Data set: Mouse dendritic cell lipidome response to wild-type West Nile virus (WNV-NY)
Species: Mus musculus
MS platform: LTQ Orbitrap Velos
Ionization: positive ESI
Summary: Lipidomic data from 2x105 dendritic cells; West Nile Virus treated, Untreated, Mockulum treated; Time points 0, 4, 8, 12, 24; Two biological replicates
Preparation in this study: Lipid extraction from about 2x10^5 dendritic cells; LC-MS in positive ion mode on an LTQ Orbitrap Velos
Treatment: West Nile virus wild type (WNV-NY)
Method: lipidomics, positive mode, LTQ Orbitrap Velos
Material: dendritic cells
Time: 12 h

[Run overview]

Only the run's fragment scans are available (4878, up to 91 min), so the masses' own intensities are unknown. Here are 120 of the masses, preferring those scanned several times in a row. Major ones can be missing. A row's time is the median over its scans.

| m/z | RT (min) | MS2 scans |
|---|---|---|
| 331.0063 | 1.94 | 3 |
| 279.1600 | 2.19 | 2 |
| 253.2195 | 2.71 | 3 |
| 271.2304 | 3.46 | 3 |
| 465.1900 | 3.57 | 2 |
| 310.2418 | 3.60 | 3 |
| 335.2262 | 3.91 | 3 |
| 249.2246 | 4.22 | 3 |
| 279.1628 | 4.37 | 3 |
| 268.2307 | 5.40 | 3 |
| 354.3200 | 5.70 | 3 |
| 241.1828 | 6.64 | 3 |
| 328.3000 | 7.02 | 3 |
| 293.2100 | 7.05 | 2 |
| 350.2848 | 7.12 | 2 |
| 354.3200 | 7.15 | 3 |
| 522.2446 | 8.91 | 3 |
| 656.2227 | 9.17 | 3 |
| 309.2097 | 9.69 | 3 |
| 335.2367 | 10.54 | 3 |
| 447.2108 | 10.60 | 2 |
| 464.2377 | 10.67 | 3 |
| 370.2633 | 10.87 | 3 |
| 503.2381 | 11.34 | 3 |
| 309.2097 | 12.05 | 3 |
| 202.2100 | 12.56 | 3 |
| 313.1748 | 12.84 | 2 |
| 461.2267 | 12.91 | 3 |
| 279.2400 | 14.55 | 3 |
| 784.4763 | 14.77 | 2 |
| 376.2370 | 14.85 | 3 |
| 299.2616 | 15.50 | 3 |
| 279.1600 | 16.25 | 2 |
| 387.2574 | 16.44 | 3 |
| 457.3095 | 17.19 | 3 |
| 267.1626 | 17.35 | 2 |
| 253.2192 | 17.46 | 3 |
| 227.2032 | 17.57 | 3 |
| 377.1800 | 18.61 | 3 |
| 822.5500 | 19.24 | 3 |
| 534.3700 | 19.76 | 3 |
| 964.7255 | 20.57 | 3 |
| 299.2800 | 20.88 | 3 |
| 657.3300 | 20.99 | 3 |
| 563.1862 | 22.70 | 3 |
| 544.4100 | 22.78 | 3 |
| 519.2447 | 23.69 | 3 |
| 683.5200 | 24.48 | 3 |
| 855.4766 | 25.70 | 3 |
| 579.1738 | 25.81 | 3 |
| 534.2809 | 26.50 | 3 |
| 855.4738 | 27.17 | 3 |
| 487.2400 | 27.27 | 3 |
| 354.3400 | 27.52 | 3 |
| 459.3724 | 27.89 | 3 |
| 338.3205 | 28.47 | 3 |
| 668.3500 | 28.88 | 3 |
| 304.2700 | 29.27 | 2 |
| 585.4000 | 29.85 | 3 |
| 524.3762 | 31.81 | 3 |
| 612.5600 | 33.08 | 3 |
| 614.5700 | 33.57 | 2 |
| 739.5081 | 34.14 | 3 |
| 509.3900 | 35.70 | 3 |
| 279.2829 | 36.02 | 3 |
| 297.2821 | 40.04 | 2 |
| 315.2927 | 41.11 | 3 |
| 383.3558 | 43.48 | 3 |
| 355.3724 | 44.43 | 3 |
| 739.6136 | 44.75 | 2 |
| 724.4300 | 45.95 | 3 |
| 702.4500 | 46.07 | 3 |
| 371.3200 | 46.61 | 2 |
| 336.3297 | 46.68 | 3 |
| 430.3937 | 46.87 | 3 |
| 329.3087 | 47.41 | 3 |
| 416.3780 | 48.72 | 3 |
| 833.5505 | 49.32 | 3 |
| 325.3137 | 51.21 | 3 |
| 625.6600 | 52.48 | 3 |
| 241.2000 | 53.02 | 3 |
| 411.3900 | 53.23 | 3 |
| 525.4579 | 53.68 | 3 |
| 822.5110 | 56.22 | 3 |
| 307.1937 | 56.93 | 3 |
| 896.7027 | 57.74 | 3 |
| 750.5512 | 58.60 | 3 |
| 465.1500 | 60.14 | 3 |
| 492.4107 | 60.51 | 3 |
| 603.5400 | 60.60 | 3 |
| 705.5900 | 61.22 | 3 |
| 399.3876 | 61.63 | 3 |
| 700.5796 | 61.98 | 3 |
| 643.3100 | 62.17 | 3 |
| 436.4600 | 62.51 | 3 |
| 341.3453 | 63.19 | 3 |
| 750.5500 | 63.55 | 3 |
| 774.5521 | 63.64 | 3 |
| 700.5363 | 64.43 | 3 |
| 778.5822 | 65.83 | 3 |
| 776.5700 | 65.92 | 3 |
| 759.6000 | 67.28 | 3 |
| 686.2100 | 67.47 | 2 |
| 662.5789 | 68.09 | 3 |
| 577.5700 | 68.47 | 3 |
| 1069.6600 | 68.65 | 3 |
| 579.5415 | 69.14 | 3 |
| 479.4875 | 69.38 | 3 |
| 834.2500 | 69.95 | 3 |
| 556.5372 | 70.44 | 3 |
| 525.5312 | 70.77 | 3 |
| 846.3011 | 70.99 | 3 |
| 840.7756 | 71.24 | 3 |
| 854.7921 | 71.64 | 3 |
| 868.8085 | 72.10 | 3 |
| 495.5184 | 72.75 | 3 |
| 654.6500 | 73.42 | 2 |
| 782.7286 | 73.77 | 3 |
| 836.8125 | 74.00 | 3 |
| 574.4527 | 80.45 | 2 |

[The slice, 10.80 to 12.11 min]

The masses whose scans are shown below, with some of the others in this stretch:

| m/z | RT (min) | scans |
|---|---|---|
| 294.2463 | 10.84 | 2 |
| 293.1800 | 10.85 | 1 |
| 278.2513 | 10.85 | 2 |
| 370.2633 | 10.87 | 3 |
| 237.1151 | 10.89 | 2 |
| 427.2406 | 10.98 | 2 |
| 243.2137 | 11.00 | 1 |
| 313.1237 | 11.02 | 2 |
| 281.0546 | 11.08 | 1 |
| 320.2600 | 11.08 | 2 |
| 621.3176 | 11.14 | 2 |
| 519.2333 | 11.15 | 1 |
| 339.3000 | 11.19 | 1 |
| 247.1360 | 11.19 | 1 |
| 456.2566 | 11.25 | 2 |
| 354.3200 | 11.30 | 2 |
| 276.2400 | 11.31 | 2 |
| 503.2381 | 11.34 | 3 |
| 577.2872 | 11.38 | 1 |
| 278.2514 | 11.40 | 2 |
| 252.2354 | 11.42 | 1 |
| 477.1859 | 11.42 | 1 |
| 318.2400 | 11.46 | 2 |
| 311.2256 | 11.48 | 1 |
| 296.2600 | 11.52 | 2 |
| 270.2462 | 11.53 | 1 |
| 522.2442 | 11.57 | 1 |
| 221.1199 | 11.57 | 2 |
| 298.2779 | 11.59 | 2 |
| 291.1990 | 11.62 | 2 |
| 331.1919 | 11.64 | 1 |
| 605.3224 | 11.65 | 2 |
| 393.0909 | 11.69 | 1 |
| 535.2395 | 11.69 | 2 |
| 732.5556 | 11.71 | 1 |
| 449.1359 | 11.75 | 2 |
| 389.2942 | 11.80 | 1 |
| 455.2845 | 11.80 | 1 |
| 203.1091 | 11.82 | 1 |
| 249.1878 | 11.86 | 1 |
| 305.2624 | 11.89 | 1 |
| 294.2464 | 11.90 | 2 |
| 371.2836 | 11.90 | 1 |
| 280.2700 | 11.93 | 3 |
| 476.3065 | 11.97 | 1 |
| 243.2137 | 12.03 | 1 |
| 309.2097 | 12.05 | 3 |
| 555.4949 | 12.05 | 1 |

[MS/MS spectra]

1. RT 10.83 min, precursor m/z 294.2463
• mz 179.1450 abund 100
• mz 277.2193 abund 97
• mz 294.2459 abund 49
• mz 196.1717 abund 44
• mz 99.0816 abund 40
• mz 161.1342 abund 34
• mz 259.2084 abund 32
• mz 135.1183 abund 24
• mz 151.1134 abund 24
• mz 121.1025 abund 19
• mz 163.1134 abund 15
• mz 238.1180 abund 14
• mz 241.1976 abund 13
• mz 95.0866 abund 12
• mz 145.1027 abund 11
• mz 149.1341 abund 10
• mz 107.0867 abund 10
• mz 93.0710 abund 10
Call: Peaks explained: 277.2193 C18H29O2+, 259.2084 C18H27O+, 196.1717 C12H22NO+, 179.1450 C12H19O+, 161.1342 C12H17+, 99.0816 C6H11O+. Best ion formula, uncertain: C18H32NO2+.

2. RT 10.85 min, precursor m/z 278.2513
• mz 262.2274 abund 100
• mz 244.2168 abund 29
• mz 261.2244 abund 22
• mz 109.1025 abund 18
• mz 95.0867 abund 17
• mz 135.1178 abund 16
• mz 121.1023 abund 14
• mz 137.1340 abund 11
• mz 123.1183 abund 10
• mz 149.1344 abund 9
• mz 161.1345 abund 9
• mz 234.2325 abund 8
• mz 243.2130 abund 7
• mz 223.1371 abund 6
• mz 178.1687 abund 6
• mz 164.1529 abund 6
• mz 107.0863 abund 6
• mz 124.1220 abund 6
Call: The ion is C18H32NO+. This scan alone may not settle the call.

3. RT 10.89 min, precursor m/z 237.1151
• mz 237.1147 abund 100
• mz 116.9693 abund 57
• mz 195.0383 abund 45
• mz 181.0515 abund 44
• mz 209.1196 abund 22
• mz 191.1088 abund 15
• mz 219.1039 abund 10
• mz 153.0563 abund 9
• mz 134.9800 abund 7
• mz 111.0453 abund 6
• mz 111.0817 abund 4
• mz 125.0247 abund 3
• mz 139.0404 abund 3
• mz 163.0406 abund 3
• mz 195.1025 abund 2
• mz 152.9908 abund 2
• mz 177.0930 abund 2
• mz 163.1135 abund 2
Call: The ion is C13H17O4+.

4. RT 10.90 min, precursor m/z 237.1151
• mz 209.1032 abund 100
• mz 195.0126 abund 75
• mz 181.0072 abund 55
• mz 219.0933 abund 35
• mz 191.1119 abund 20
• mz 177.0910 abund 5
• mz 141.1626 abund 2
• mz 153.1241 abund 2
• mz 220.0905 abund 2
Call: The ion is C13H17O4+. This scan alone may not settle the call. Much of the strong signal is not assigned to this ion.

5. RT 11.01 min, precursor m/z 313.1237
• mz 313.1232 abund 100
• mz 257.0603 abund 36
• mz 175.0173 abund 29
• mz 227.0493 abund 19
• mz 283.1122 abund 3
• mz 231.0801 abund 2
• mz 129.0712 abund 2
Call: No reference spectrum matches. Tentative formulas, best first: C15H22O5P+ 0.24; C14H21N2O4S+ 0.11. Precursor loses C4H8 to 257.0603.

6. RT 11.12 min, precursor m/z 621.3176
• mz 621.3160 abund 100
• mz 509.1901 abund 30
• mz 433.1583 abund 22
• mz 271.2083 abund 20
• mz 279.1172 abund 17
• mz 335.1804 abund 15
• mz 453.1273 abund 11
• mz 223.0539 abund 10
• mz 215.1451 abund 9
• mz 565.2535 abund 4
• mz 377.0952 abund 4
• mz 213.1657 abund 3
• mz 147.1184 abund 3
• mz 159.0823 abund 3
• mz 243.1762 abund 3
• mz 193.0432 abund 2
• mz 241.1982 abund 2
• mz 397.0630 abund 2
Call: C33H51O7P2+; most likely C33H50O7P2 as [M+H]+. No structure assigned. Class: Benzene and substituted derivatives.

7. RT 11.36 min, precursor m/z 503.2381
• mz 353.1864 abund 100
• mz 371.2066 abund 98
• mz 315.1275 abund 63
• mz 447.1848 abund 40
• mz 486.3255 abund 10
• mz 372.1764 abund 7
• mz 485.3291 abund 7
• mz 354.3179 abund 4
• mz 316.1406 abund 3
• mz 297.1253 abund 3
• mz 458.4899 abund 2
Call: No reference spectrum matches. Tentative formulas, best first: C24H41O7P2+ 0.10.

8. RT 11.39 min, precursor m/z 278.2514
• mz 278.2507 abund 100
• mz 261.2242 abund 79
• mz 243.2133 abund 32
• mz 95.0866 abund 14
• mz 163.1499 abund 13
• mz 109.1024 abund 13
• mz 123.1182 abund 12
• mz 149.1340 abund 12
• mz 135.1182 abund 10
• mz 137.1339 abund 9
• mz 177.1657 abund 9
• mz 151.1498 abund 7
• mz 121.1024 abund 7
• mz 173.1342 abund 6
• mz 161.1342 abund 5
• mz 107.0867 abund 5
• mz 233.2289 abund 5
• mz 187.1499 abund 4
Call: Peaks explained: 261.2242 C18H29O+, 243.2133 C18H27+, 163.1499 C12H19+, 123.1182 C9H15+, 109.1024 C8H13+, 95.0866 C7H11+. The ion is C18H32NO+.

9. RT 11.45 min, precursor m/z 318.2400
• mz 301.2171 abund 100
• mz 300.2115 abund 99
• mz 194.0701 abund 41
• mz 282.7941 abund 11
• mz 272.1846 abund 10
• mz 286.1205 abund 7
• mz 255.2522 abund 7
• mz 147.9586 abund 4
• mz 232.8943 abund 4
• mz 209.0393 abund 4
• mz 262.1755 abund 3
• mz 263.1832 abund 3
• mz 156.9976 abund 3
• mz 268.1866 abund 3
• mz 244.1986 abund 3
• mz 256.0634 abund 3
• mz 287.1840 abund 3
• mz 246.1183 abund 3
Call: The ion is C18H33NNaO2+. This ion alone may not settle the call.

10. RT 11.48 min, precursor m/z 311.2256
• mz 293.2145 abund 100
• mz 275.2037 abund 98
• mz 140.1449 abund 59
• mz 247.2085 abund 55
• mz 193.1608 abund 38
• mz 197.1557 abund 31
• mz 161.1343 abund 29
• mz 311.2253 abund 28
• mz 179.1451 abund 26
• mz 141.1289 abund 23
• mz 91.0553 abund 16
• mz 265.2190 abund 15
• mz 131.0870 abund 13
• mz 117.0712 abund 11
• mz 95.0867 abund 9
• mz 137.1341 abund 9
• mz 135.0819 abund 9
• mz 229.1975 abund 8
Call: Assigned product ions: 293.2145 C18H29O3+, 275.2037 C18H27O2+, 247.2085 C17H27O+. C18H31O4+; most likely C18H30O4 as [M+H]+. No structure assigned.

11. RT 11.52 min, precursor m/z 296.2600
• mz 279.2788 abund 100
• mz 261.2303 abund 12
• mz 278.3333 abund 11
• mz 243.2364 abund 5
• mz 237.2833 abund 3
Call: Best ion formula, uncertain: C18H34NO2+. This ion alone may not settle the call. Much of the strong signal is not assigned to this ion.

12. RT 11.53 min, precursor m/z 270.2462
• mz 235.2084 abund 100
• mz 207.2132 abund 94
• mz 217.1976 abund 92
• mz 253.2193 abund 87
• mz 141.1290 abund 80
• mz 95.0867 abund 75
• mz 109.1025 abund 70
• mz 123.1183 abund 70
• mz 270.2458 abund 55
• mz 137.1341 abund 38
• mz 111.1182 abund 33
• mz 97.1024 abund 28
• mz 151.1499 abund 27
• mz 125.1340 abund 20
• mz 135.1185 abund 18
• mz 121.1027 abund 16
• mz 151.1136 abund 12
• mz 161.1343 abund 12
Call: Assigned ions: 253.2193 C16H29O2+, 235.2084 C16H27O+, 217.1976 C16H25+, 207.2132 C15H27+. The ion is C16H32NO2+.

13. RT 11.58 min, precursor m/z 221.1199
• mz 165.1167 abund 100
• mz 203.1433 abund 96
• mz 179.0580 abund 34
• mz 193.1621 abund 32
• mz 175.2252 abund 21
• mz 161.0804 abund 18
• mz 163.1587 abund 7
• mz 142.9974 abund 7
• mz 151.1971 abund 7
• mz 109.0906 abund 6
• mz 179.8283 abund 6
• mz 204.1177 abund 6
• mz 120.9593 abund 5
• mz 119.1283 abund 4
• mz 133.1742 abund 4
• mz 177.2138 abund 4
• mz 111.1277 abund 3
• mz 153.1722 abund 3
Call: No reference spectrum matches. Formula: undetermined.

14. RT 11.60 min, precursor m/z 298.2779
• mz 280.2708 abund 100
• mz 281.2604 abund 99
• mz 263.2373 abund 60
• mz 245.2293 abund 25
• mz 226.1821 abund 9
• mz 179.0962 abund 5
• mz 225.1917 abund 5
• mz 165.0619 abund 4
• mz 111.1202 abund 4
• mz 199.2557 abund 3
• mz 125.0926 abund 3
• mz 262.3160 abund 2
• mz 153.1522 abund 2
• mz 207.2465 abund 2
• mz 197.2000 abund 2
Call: Assigned ions: 263.2373 C18H31O+, 245.2293 C18H29+, 226.1821 C13H24NO2+. Best ion formula, uncertain: C18H36NO2+.

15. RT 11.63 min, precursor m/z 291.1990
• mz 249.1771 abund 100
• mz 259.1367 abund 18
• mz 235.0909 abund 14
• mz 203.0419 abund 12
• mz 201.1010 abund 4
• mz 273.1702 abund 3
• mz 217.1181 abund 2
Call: The ion is C18H27O3+. This scan alone may not settle the call. Much of the strong signal is not assigned to this ion.

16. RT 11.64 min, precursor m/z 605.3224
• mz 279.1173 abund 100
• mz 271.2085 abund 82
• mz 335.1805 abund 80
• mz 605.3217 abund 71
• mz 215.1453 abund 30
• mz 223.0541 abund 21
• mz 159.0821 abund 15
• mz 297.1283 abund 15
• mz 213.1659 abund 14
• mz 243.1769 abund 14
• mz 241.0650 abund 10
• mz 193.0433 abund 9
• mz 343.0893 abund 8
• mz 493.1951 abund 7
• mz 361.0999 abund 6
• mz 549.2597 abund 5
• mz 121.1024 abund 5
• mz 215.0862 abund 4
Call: Assigned product ions: 271.2085 C19H27O+, 215.1453 C15H19O+. Bis (2,4-di-tert-butylphenyl) pentaerythritol diphosphite, CC(C)(C)c1ccc(OP2OCC3(CO2)COP(Oc2ccc(C(C)(C)C)cc2C(C)(C)C)OC3)c(C(C)(C)C)c1 or a close isomer (C33H50O6P2, [M+H]+). Class: Benzene and substituted derivatives.
Chance of each structure for C33H50O6P2 [M+H]+: Bis (2,4-di-tert-butylphenyl) pentaerythritol diphosphite, CC(C)(C)c1ccc(OP2OCC3(CO2)COP(Oc2ccc(C(C)(C)C)cc2C(C)(C)C)OC3)c(C(C)(C)C)c1: 0.39 | not listed: 0.61

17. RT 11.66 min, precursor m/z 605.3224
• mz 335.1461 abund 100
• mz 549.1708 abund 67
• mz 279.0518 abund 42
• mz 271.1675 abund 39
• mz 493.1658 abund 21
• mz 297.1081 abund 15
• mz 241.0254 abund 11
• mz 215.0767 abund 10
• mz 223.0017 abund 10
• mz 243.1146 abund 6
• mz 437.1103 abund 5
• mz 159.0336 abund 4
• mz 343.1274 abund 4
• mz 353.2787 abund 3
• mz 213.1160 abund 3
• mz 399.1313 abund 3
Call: The ion is C33H51O6P2+. This scan alone may not settle the call.

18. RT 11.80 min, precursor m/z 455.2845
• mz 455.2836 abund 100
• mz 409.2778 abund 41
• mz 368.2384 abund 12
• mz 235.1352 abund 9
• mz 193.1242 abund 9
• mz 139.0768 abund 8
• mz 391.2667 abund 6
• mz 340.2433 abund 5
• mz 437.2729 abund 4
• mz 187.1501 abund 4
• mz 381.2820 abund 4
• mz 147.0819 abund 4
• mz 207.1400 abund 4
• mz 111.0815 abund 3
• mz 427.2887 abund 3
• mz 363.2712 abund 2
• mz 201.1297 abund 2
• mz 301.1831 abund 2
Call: Fragment formulas: 409.2778 C27H37O3+, 235.1352 C14H19O3+, 193.1242 C12H17O2+. Best ion formula, uncertain: C28H39O5+.

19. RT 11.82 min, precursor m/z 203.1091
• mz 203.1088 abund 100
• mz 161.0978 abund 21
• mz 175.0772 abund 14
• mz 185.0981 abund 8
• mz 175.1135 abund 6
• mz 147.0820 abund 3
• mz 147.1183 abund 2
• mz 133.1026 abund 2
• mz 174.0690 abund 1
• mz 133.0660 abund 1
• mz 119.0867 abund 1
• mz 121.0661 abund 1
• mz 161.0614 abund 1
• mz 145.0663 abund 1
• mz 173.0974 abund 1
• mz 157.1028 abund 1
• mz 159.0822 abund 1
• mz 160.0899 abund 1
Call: Fragment formulas: 175.0772 C11H11O2+, 161.0978 C11H13O+. The ion is C13H15O2+.

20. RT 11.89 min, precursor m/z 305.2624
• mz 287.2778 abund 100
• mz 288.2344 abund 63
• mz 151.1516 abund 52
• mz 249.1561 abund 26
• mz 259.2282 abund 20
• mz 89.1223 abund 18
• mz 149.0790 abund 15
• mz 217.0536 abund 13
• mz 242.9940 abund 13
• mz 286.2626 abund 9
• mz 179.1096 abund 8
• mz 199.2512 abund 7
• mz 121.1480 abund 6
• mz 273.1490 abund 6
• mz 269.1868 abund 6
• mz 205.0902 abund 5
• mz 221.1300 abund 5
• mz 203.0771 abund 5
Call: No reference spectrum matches. Formula: undetermined. Precursor loses NH3 to 288.2344. Small ions: 151.1516 C11H19+.

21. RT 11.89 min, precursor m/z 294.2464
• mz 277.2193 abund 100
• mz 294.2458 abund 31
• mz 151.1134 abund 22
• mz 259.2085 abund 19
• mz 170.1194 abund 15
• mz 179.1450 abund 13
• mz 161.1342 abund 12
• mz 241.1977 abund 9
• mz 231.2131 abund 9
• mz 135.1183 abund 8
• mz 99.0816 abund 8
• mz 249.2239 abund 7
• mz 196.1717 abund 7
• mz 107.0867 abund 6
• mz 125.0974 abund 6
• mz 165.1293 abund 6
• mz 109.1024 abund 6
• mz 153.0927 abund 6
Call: Assigned ions: 277.2193 C18H29O2+, 259.2085 C18H27O+, 170.1194 C9H16NO2+, 151.1134 C10H15O+. The ion is C18H32NO2+.

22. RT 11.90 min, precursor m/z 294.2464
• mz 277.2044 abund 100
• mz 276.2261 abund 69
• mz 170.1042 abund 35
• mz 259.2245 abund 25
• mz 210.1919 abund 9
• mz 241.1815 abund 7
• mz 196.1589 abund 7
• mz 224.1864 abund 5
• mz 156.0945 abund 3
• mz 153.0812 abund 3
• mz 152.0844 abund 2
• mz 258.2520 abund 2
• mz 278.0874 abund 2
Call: The ion is C18H32NO2+. This scan alone may not settle the call. Much of the strong signal is not assigned to this ion.

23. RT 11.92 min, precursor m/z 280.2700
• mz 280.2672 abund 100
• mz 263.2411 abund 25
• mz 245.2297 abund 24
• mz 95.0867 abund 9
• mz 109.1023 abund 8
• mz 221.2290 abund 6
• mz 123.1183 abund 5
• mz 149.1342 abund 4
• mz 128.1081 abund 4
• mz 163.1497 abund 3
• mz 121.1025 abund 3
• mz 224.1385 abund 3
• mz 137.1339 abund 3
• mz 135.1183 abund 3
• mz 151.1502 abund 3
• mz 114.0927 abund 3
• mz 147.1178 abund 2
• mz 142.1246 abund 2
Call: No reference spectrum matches. Formula: undetermined.

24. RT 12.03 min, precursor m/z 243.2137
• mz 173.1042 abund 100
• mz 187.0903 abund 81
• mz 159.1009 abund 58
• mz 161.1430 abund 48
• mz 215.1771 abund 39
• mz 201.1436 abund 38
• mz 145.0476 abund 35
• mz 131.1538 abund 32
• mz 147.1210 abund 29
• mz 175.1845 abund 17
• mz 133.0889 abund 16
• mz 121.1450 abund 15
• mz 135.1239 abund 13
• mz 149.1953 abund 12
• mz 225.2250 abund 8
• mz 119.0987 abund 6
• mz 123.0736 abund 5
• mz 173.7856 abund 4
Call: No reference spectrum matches. Formula: undetermined. Small ions: 131.1538 C7H19N2+.

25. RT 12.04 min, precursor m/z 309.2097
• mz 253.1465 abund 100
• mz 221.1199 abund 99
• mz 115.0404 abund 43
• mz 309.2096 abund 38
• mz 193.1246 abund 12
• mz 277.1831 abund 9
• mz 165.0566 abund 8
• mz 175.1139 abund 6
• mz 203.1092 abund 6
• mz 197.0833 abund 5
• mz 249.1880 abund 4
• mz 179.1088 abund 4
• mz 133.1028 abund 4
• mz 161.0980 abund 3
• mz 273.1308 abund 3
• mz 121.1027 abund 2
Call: Assigned ions: 277.1831 C17H25O3+, 253.1465 C14H21O4+, 221.1199 C13H17O3+, 193.1246 C12H17O2+, 165.0566 C9H9O3+, 115.0404 C5H7O3+. C18H29O4+; most likely C18H28O4 as [M+H]+. No structure assigned.

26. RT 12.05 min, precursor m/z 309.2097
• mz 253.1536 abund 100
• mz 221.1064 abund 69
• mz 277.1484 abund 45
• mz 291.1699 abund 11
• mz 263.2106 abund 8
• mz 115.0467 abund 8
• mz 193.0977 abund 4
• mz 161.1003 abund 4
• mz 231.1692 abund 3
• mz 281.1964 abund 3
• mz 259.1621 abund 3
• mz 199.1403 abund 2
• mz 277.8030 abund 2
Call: The ion is C18H29O4+. This scan alone may not settle the call. Much of the strong signal is not assigned to this ion.

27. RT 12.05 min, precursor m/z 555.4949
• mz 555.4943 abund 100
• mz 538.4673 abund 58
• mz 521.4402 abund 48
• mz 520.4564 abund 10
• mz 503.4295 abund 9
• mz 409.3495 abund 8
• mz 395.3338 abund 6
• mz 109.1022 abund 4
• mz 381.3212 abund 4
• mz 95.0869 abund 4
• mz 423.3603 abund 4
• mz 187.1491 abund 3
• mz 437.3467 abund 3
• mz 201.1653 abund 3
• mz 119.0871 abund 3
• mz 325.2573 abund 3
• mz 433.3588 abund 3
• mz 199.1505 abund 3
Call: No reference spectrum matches. Tentative formulas, best first: C36H63N2O2+ 0.19. Precursor loses NH3 to 538.4673, H2O + NH3 to 520.4564.

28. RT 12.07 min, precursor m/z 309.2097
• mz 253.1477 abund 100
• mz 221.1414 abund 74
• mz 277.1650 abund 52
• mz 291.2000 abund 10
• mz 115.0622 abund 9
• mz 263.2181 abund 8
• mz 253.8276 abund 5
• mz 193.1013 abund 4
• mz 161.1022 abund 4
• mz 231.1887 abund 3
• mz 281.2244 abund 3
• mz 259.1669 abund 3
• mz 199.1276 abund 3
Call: The ion is C18H29O4+. This scan alone may not settle the call. Much of the strong signal is not assigned to this ion.

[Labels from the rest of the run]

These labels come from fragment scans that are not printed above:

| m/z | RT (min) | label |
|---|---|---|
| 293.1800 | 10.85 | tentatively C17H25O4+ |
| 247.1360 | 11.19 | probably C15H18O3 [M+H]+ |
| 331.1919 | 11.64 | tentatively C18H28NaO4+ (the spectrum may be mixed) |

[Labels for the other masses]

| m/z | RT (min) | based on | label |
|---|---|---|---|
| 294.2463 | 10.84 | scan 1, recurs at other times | tentatively C18H32NO2+ (perhaps background, or a peak's tail) |
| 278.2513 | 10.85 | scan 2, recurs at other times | probably C18H32NO+ (perhaps background, or a peak's tail) |
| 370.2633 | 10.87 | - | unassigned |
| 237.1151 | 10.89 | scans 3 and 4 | probably C13H17O4+ |
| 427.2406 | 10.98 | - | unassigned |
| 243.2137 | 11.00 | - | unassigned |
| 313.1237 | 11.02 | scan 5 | unassigned |
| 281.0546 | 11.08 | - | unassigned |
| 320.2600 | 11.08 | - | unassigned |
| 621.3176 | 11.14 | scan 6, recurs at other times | probably C33H50O7P2 [M+H]+ (perhaps background, or a peak's tail) |
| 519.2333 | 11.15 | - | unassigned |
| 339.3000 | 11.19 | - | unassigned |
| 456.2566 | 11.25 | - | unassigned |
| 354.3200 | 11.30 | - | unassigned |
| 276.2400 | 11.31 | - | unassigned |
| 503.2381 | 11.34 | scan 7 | unassigned |
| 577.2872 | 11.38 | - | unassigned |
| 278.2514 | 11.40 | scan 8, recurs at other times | C18H32NO+ (perhaps background, or a peak's tail) |
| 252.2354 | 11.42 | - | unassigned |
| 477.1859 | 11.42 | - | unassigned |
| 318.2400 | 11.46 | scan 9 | probably C18H33NNaO2+ |
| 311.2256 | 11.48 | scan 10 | probably C18H30O4 [M+H]+ |
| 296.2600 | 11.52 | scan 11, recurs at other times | tentatively C18H34NO2+ (the spectrum may be mixed) (perhaps background, or a peak's tail) |
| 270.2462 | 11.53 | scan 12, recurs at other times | C16H32NO2+ (perhaps background, or a peak's tail) |
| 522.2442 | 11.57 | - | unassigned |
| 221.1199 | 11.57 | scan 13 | unassigned |
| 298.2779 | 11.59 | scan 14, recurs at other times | tentatively C18H36NO2+ (perhaps background, or a peak's tail) |
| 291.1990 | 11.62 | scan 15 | probably C18H27O3+ (the spectrum may be mixed) |
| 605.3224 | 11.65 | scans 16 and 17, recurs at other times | Bis (2,4-di-tert-butylphenyl) pentaerythritol diphosphite or an isomer, C33H50O6P2 [M+H]+, usually a lab contaminant (perhaps background, or a peak's tail) |
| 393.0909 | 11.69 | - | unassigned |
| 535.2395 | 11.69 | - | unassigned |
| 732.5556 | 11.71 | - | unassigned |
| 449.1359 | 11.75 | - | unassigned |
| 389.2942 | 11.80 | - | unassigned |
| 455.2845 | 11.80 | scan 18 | tentatively C28H39O5+ |
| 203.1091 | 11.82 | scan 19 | C13H15O2+ |
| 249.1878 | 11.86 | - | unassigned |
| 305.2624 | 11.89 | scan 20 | unassigned |
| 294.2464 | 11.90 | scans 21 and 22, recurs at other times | C18H32NO2+ (perhaps background, or a peak's tail) |
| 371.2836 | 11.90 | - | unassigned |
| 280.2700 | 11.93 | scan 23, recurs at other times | unassigned (perhaps background, or a peak's tail) |
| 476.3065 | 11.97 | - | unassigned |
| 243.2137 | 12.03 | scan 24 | unassigned |
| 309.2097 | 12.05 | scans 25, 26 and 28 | probably C18H28O4 [M+H]+ |
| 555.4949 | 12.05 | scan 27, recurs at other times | unassigned (perhaps background, or a peak's tail) |